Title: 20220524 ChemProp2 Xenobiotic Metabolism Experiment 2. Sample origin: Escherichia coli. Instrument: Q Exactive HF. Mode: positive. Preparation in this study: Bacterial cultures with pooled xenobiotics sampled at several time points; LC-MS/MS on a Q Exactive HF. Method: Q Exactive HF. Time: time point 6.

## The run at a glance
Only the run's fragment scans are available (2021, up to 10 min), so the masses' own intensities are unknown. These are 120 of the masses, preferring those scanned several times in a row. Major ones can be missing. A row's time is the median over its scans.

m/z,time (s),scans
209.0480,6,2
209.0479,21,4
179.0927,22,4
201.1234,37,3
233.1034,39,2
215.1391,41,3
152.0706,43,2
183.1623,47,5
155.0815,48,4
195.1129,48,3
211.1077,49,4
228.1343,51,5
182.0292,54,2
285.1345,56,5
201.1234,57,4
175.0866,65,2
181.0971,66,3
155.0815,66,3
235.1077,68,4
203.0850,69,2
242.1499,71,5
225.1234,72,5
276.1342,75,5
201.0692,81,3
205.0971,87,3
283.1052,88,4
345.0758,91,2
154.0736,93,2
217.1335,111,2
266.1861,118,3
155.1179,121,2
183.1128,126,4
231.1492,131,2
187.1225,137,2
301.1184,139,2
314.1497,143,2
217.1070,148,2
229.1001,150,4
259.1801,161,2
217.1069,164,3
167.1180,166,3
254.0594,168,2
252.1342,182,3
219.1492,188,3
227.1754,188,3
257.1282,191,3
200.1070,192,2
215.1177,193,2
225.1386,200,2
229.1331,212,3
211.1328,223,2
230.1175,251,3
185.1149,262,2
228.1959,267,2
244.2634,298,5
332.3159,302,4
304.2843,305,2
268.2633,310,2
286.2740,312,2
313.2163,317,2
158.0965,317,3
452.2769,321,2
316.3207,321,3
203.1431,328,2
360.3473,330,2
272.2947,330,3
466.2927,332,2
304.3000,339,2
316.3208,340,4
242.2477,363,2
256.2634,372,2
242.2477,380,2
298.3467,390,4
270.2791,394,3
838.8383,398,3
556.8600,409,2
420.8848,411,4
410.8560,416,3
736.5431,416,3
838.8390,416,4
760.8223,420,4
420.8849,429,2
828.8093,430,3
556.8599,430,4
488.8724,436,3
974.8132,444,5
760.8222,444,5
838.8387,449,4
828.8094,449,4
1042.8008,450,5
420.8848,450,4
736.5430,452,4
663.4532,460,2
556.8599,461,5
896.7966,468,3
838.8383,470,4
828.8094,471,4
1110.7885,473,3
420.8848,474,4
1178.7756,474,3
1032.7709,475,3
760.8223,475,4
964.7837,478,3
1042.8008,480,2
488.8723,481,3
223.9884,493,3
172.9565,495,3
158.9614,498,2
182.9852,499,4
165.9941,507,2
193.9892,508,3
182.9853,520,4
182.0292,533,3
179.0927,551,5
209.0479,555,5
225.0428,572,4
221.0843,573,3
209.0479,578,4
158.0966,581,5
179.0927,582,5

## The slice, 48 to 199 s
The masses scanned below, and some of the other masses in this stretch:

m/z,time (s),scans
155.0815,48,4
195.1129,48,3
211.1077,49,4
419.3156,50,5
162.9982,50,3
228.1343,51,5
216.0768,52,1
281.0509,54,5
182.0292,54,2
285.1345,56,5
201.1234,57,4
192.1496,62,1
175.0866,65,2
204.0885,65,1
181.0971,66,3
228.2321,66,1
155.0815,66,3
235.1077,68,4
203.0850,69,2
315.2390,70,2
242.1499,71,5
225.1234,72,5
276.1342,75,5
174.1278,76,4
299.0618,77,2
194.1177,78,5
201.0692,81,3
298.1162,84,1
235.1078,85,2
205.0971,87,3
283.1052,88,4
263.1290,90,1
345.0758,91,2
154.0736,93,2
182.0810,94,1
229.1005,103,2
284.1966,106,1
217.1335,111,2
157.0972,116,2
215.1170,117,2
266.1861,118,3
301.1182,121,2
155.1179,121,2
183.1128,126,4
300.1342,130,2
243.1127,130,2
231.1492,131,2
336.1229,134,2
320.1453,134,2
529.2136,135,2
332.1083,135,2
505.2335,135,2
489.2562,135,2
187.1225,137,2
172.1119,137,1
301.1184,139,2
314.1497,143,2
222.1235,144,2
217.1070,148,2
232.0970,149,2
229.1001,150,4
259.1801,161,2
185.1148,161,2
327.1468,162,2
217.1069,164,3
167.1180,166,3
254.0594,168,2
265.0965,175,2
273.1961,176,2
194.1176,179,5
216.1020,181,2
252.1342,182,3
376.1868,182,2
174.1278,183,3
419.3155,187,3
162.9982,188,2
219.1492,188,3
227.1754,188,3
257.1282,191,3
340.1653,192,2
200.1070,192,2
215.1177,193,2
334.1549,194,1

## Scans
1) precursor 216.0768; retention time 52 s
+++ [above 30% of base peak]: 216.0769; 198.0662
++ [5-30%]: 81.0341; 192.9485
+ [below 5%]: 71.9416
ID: Likely formula C11H9N3O2 ([M+H]+, ion C11H10N3O2+). Estimated probability 0.82.
Structure candidates for C11H9N3O2 [M+H]+, most likely first:
  Pirquinozol, O=c1[nH]c2ccccc2c2cc(CO)nn12 15%
  O=C(Nc1ccccc1O)c1cccnn1 (in silico) 4%
  N-(3-hydroxy-2-pyridinyl)pyridine-3-carboxamide, O=C(Nc1ncccc1O)c1cccnc1 3%
  none of these 78%
Assigned peaks:
  81.0341 = C5H5O+ loss of C6H5N3O
  198.0662 = C11H8N3O+ loss of H2O
  216.0769 = C11H10N3O2+ (precursor)

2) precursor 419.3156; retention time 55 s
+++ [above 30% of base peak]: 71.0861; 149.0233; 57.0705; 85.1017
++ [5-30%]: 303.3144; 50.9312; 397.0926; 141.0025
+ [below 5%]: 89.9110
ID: Likely formula C26H42O4 ([M+H]+, ion C26H43O4+). Estimated probability 0.97. Class: Benzene and substituted derivatives.
Assigned peaks:
  57.0705 = C4H9+
  71.0861 = C5H11+
  85.1017 = C6H13+
  149.0233 = C8H5O3+

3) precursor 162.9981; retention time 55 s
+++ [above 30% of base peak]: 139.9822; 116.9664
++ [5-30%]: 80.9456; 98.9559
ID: Likely inorganic or metal-containing ion. Estimated probability 0.80.

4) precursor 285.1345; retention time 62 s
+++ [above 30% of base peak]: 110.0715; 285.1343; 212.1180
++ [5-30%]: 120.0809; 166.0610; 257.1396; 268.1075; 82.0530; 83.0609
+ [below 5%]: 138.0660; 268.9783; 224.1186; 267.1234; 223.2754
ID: Likely CYCLO(-HIS-PHE), O=C1NC(Cc2cnc[nH]2)C(=O)NC1Cc1ccccc1 or a close isomer (C15H16N4O2, [M+H]+). Estimated probability 0.71. Class: Carboxylic acids and derivatives.
Assigned peaks:
  83.0609 = C4H7N2+
  110.0715 = C5H8N3+ loss of C10H9NO2
  120.0809 = C8H10N+ loss of C7H7N3O2
  166.0610 = C7H8N3O2+ loss of C8H9N
  212.1180 = C13H14N3+ loss of C2H3NO2
  257.1396 = C14H17N4O+ loss of CO
  268.1075 = C15H14N3O2+ loss of NH3
  285.1343 = C15H17N4O2+ (precursor)

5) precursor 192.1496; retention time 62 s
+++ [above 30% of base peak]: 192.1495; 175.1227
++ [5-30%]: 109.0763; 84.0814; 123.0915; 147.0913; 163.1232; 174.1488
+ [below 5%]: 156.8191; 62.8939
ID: Likely formula C11H17N3 ([M+H]+, ion C11H18N3+). Estimated probability 0.98.
Assigned peaks:
  84.0814 = C5H10N+ loss of C6H8N2
  109.0763 = C6H9N2+ loss of C5H9N
  123.0915 = C7H11N2+ loss of C4H7N
  147.0913 = C9H11N2+ loss of C2H7N
  163.1232 = C10H15N2+ loss of CH3N
  175.1227 = C11H15N2+ loss of NH3
  192.1495 = C11H18N3+ (precursor)

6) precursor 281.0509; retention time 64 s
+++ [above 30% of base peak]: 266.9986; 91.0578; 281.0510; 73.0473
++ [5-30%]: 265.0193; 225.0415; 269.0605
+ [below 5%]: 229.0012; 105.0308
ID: Likely siloxane background ion. Estimated probability 0.95.

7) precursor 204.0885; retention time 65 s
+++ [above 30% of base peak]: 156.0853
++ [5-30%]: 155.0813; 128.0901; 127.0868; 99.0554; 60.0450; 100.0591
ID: Composition C8H15N2O2S+; not identified further. What was isolated is the M+1 isotope of that ion.

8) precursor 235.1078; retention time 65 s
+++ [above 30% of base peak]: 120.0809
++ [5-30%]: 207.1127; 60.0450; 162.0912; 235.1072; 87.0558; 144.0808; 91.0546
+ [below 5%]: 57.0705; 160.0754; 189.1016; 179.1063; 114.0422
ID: Tentatively CYCLO(-PHE-SER), O=C1NC(Cc2ccccc2)C(=O)NC1CO or a related isomer (C12H14N2O3, [M+H]+). Estimated probability 0.62. Class: Carboxylic acids and derivatives.
Assigned peaks:
  60.0450 = C2H6NO+ loss of C10H9NO2
  87.0558 = C3H7N2O+ loss of C9H8O2
  91.0546 = C7H7+ loss of C5H8N2O3
  120.0809 = C8H10N+ loss of C4H5NO3
  144.0808 = C10H10N+ loss of C2H5NO3
  162.0912 = C10H12NO+ loss of C2H3NO2
  207.1127 = C11H15N2O2+ loss of CO
  235.1072 = C12H15N2O3+ (precursor)

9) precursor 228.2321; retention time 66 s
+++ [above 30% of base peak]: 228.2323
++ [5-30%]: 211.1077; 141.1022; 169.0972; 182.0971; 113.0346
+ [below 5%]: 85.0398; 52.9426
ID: Unassigned.

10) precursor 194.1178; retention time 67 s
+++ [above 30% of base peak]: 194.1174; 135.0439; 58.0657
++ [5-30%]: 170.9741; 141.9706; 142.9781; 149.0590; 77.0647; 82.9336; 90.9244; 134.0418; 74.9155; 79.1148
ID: Likely formula C11H15NO2 ([M+H]+, ion C11H16NO2+). A better scan would help confirm this. Estimated probability 0.85.
Assigned peaks:
  58.0657 = C3H8N+ loss of C8H8O2
  135.0439 = C8H7O2+ loss of C3H9N
  149.0590 = C9H9O2+ loss of C2H7N
  194.1174 = C11H16NO2+ (precursor)

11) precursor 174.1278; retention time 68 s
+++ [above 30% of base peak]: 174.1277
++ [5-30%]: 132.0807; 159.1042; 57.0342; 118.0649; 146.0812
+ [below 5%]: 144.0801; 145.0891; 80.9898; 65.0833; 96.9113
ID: Likely 2,2,4-Trimethyl-1,2-dihydroquinoline, CC1=CC(C)(C)Nc2ccccc21 (C12H15N, [M+H]+). Estimated probability 0.75.
Structure candidates for C12H15N [M+H]+, most likely first:
  2,2,4-Trimethyl-1,2-dihydroquinoline, CC1=CC(C)(C)Nc2ccccc21 75%
  none of these 25%
Assigned peaks:
  118.0649 = C8H8N+ loss of C4H8
  132.0807 = C9H10N+ loss of C3H6
  144.0801 = C10H10N+ loss of C2H6
  145.0891 = C10H11N+•
  159.1042 = C11H13N+•
  174.1277 = C12H16N+ (precursor)

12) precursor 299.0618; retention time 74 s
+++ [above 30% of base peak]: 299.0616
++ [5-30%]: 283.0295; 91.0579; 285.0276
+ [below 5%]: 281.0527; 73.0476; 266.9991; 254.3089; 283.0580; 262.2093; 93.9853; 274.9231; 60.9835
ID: Likely metal adduct ion. Estimated probability 0.52.

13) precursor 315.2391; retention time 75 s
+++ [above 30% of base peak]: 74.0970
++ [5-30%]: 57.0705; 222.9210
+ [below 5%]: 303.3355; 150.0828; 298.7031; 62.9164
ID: Candidate ion formulas, none certain: C15H31N4O3+, score 0.12. By mass alone: 74.0970 C4H12N+.

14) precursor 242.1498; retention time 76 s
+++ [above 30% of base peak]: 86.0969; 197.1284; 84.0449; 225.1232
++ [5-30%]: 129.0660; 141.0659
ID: Tentatively CC(C)CC1NC(=O)C(CCC(N)=O)NC1=O or a related isomer (C11H19N3O3, [M+H]+). Estimated probability 0.64. Class: Carboxylic acids and derivatives.
Assigned peaks:
  84.0449 = C4H6NO+ loss of C7H14N2O2
  86.0969 = C5H12N+ loss of C6H8N2O3
  129.0660 = C5H9N2O2+ loss of C6H11NO
  141.0659 = C6H9N2O2+ loss of C5H11NO
  197.1284 = C10H17N2O2+ loss of CH3NO
  225.1232 = C11H17N2O3+ loss of NH3

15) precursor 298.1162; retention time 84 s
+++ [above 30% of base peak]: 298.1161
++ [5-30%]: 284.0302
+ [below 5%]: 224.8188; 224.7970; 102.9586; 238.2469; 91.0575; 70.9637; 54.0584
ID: Composition C14H17N3NaO3+; not identified further. This ion alone may not settle the call.

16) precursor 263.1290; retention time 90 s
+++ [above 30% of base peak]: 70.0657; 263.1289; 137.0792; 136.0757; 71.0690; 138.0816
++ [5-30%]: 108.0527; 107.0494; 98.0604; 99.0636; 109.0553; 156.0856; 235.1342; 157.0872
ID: By mass alone: 107.0494 C7H7O+, 98.0604 C5H8NO+, 70.0657 C4H8N+. Possible markers: 70.0657 (proline immonium).

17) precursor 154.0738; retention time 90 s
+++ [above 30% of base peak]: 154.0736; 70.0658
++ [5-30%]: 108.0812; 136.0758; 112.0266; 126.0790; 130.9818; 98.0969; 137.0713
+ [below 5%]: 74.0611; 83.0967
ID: Losses from the precursor: C3H6 to 112.0266. By mass alone: 137.0713 C7H9N2O+, 108.0812 C7H10N+.

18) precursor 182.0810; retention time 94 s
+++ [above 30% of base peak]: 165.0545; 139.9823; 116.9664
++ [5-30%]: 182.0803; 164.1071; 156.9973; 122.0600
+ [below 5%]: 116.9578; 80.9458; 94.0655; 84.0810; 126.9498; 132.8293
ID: Composition C9H12NO3+; not identified further. Estimated probability 0.98.
Assigned peaks:
  122.0600 = C7H8NO+ loss of C2H4O2
  165.0545 = C9H9O3+ loss of NH3
  182.0803 = C9H12NO3+ (precursor)

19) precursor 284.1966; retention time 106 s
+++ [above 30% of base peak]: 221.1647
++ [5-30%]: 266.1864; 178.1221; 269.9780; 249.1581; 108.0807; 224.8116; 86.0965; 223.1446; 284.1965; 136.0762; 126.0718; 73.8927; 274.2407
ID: Tentative composition C14H26N3O3+. This ion alone may not settle the call. Estimated probability 0.65.
Assigned peaks:
  86.0965 = C5H12N+ loss of C9H14N2O3
  108.0807 = C7H10N+ loss of C7H16N2O3
  136.0762 = C8H10NO+ loss of C6H16N2O2
  178.1221 = C11H16NO+ loss of C3H10N2O2
  221.1647 = C13H21N2O+ loss of CH5NO2
  223.1446 = C12H19N2O2+ loss of C2H7NO
  266.1864 = C14H24N3O2+ loss of H2O
  284.1965 = C14H26N3O3+ (precursor)

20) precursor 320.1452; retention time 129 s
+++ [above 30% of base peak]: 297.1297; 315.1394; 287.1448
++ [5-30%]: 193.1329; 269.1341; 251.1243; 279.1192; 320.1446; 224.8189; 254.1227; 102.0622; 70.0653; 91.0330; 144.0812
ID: By mass alone: 144.0812 C10H10N+, 70.0653 C4H8N+.

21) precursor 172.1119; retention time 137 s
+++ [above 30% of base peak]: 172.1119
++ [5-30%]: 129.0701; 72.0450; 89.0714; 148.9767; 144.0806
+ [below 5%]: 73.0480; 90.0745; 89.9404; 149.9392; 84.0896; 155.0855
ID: Tentative composition C12H14N+.

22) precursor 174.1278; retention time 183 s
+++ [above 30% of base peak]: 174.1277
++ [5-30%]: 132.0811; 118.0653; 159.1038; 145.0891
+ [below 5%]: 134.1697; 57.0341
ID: Likely 2,2,4-Trimethyl-1,2-dihydroquinoline, CC1=CC(C)(C)Nc2ccccc21 (C12H15N, [M+H]+). Estimated probability 0.75.
Structure candidates for C12H15N [M+H]+, most likely first:
  2,2,4-Trimethyl-1,2-dihydroquinoline, CC1=CC(C)(C)Nc2ccccc21 75%
  none of these 25%
Assigned peaks:
  118.0653 = C8H8N+ loss of C4H8
  132.0811 = C9H10N+ loss of C3H6
  145.0891 = C10H11N+•
  159.1038 = C11H13N+•
  174.1277 = C12H16N+ (precursor)

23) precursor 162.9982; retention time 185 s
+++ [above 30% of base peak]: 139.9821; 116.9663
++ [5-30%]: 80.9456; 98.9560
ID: Likely inorganic or metal-containing ion. Estimated probability 0.80.

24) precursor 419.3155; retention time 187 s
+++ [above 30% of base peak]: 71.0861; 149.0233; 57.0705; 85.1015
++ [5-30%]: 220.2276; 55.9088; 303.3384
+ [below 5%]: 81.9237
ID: Likely formula C26H42O4 ([M+H]+, ion C26H43O4+). Estimated probability 0.96. Class: Benzene and substituted derivatives.
Assigned peaks:
  57.0705 = C4H9+
  71.0861 = C5H11+
  85.1015 = C6H13+
  149.0233 = C8H5O3+

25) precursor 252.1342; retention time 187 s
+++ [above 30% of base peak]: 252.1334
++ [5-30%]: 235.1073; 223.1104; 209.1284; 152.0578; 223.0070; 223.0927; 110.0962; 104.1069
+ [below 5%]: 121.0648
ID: Likely formula C12H17N3O3 ([M+H]+, ion C12H18N3O3+). A better scan would help confirm this. Estimated probability 0.76.
Assigned peaks:
  104.1069 = C5H14NO+ loss of C7H4N2O2
  110.0962 = C7H12N+ loss of C5H6N2O3
  121.0648 = C8H9O+ loss of C4H9N3O2
  152.0578 = C7H8N2O2+•
  209.1284 = C11H17N2O2+ loss of HNCO
  235.1073 = C12H15N2O3+ loss of NH3
  252.1334 = C12H18N3O3+ (precursor)

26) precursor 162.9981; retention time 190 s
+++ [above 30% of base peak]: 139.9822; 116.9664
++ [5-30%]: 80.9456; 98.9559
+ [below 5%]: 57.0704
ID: Likely inorganic or metal-containing ion. Estimated probability 0.80.

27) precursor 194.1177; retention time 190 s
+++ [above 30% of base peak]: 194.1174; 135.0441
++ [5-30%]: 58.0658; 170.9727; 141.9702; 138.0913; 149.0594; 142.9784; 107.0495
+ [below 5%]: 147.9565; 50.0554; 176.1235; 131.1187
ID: Composition C11H16NO2+; not identified further. A better scan would help confirm this. Estimated probability 0.98.
Assigned peaks:
  58.0658 = C3H8N+ loss of C8H8O2
  107.0495 = C7H7O+ loss of C4H9NO
  135.0441 = C8H7O2+ loss of C3H9N
  138.0913 = C8H12NO+ loss of C3H4O
  149.0594 = C9H9O2+ loss of C2H7N
  194.1174 = C11H16NO2+ (precursor)

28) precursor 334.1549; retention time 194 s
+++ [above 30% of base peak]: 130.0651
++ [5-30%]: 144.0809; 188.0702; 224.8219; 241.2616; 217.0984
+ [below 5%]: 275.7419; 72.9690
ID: Tentatively O=C(O)C(Cc1c[nH]c2ccccc12)NCc1c[nH]c2ccccc12 (C20H19N3O2, [M+H]+). Estimated probability 0.66. Class: Indoles and derivatives.
Structure candidates for C20H19N3O2 [M+H]+, most likely first:
  O=C(O)C(Cc1c[nH]c2ccccc12)NCc1c[nH]c2ccccc12 66%
  none of these 34%
Assigned peaks:
  130.0651 = C9H8N+
  144.0809 = C10H10N+ loss of C10H10N2O2
  188.0702 = C11H10NO2+ loss of C9H10N2

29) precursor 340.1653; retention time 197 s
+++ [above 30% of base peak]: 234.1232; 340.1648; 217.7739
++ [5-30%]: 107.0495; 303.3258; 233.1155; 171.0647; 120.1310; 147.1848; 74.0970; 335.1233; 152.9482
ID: Tentative composition C19H22N3O3+. Estimated probability 0.53.
Structure candidates for C19H21N3O3 [M+H]+, most likely first:
  Cc1cn2c(C3CCOCC3)ncc2c(=O)n1Cc1ccc(O)cc1 20%
  none of these 80%
Assigned peaks:
  74.0970 = C4H12N+
  107.0495 = C7H7O+
  234.1232 = C12H16N3O2+ loss of C7H6O
  340.1648 = C19H22N3O3+ (precursor)

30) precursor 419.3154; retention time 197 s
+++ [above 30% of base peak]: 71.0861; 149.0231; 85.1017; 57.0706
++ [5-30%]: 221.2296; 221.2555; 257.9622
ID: Likely formula C26H42O4 ([M+H]+, ion C26H43O4+). Estimated probability 0.97. Class: Benzene and substituted derivatives.
Assigned peaks:
  57.0706 = C4H9+
  71.0861 = C5H11+
  85.1017 = C6H13+
  149.0231 = C8H5O3+

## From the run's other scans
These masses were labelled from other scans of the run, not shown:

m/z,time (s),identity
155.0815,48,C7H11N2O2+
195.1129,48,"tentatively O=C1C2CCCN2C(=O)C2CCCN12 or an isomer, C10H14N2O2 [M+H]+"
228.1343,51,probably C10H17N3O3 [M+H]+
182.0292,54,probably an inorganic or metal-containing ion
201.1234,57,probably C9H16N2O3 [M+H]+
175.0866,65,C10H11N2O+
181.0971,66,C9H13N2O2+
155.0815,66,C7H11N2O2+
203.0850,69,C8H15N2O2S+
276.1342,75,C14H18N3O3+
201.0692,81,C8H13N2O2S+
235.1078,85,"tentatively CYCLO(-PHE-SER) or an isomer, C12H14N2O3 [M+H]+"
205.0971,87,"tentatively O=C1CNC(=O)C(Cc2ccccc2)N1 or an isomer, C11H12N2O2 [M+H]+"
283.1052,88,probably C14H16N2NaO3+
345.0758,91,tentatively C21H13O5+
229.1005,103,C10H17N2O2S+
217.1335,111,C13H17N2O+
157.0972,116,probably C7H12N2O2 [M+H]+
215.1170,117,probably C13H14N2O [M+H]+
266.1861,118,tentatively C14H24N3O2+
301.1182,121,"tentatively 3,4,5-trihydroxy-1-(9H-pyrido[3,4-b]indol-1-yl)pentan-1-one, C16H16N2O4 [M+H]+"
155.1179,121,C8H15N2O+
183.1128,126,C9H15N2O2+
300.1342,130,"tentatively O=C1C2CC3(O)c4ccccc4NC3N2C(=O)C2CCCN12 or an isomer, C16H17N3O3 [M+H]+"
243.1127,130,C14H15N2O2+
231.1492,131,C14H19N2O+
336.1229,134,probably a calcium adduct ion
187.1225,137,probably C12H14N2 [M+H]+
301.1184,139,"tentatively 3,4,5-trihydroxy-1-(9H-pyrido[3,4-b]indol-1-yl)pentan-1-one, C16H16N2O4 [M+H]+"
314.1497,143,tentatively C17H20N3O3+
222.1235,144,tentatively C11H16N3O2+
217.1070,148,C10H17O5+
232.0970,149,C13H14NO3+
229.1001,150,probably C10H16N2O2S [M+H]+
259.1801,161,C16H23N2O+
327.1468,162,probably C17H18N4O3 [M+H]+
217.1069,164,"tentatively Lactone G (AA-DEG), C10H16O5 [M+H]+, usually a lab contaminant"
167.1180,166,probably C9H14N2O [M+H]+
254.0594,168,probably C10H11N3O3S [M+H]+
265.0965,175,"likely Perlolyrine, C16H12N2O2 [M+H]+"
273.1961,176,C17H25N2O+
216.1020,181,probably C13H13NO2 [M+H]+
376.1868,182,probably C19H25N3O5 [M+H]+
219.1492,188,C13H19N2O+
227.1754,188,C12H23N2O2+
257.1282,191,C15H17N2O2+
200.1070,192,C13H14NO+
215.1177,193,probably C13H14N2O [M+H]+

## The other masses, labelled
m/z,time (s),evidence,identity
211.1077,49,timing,probably [M+H-NH3]+ of the molecule that gives 228.1343 (C10H17N3O3)
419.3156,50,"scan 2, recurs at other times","probably C26H42O4 [M+H]+ (perhaps background, or a peak's tail)"
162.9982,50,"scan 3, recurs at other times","probably an inorganic or metal-containing ion (perhaps background, or a peak's tail)"
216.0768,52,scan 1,probably C11H9N3O2 [M+H]+
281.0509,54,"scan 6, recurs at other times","probably a siloxane background ion (perhaps background, or a peak's tail)"
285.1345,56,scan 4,"likely CYCLO(-HIS-PHE) or an isomer, C15H16N4O2 [M+H]+"
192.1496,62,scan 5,probably C11H17N3 [M+H]+
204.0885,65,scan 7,perhaps an isotope peak of C8H15N2O2S+
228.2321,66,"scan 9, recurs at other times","not assigned (perhaps background, or a peak's tail)"
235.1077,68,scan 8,"tentatively CYCLO(-PHE-SER) or an isomer, C12H14N2O3 [M+H]+"
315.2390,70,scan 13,not assigned
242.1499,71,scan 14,"tentatively CC(C)CC1NC(=O)C(CCC(N)=O)NC1=O or an isomer, C11H19N3O3 [M+H]+"
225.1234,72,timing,probably [M+H-NH3]+ of the molecule that gives 242.1499 (tentatively CC(C)CC1NC(=O)C(CCC(N)=O)NC1=O or an isomer)
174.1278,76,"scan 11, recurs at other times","likely 2,2,4-Trimethyl-1,2-dihydroquinoline, C12H15N [M+H]+, usually a lab contaminant (perhaps background, or a peak's tail)"
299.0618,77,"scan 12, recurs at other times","probably a metal adduct ion (perhaps background, or a peak's tail)"
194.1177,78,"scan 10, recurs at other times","probably C11H15NO2 [M+H]+ (perhaps background, or a peak's tail)"
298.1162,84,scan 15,probably C14H17N3NaO3+
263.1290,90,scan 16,not assigned
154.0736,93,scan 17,not assigned
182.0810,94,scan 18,C9H12NO3+
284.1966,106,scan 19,tentatively C14H26N3O3+
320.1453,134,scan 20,not assigned
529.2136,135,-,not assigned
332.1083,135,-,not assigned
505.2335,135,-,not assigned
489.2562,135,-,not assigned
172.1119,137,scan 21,tentatively C12H14N+
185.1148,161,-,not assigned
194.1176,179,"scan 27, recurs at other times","probably C11H16NO2+ (perhaps background, or a peak's tail)"
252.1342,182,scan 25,probably C12H17N3O3 [M+H]+
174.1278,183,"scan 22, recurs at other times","likely 2,2,4-Trimethyl-1,2-dihydroquinoline, C12H15N [M+H]+, usually a lab contaminant (perhaps background, or a peak's tail)"
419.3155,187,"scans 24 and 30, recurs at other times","probably C26H42O4 [M+H]+ (perhaps background, or a peak's tail)"
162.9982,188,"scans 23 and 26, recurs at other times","probably an inorganic or metal-containing ion (perhaps background, or a peak's tail)"
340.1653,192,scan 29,tentatively C19H22N3O3+
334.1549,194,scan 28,"tentatively O=C(O)C(Cc1c[nH]c2ccccc12)NCc1c[nH]c2ccccc12, C20H19N3O2 [M+H]+"

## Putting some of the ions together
- At 51 s, 2 masses probably come from one molecule, C10H17N3O3: 228.1343 [M+H]+ and 211.1077 [M+H-NH3]+.
- At 71 s, 2 masses probably come from one molecule, tentatively CC(C)CC1NC(=O)C(CCC(N)=O)NC1=O or an isomer (C11H19N3O3): 242.1499 [M+H]+ and 225.1234 [M+H-NH3]+.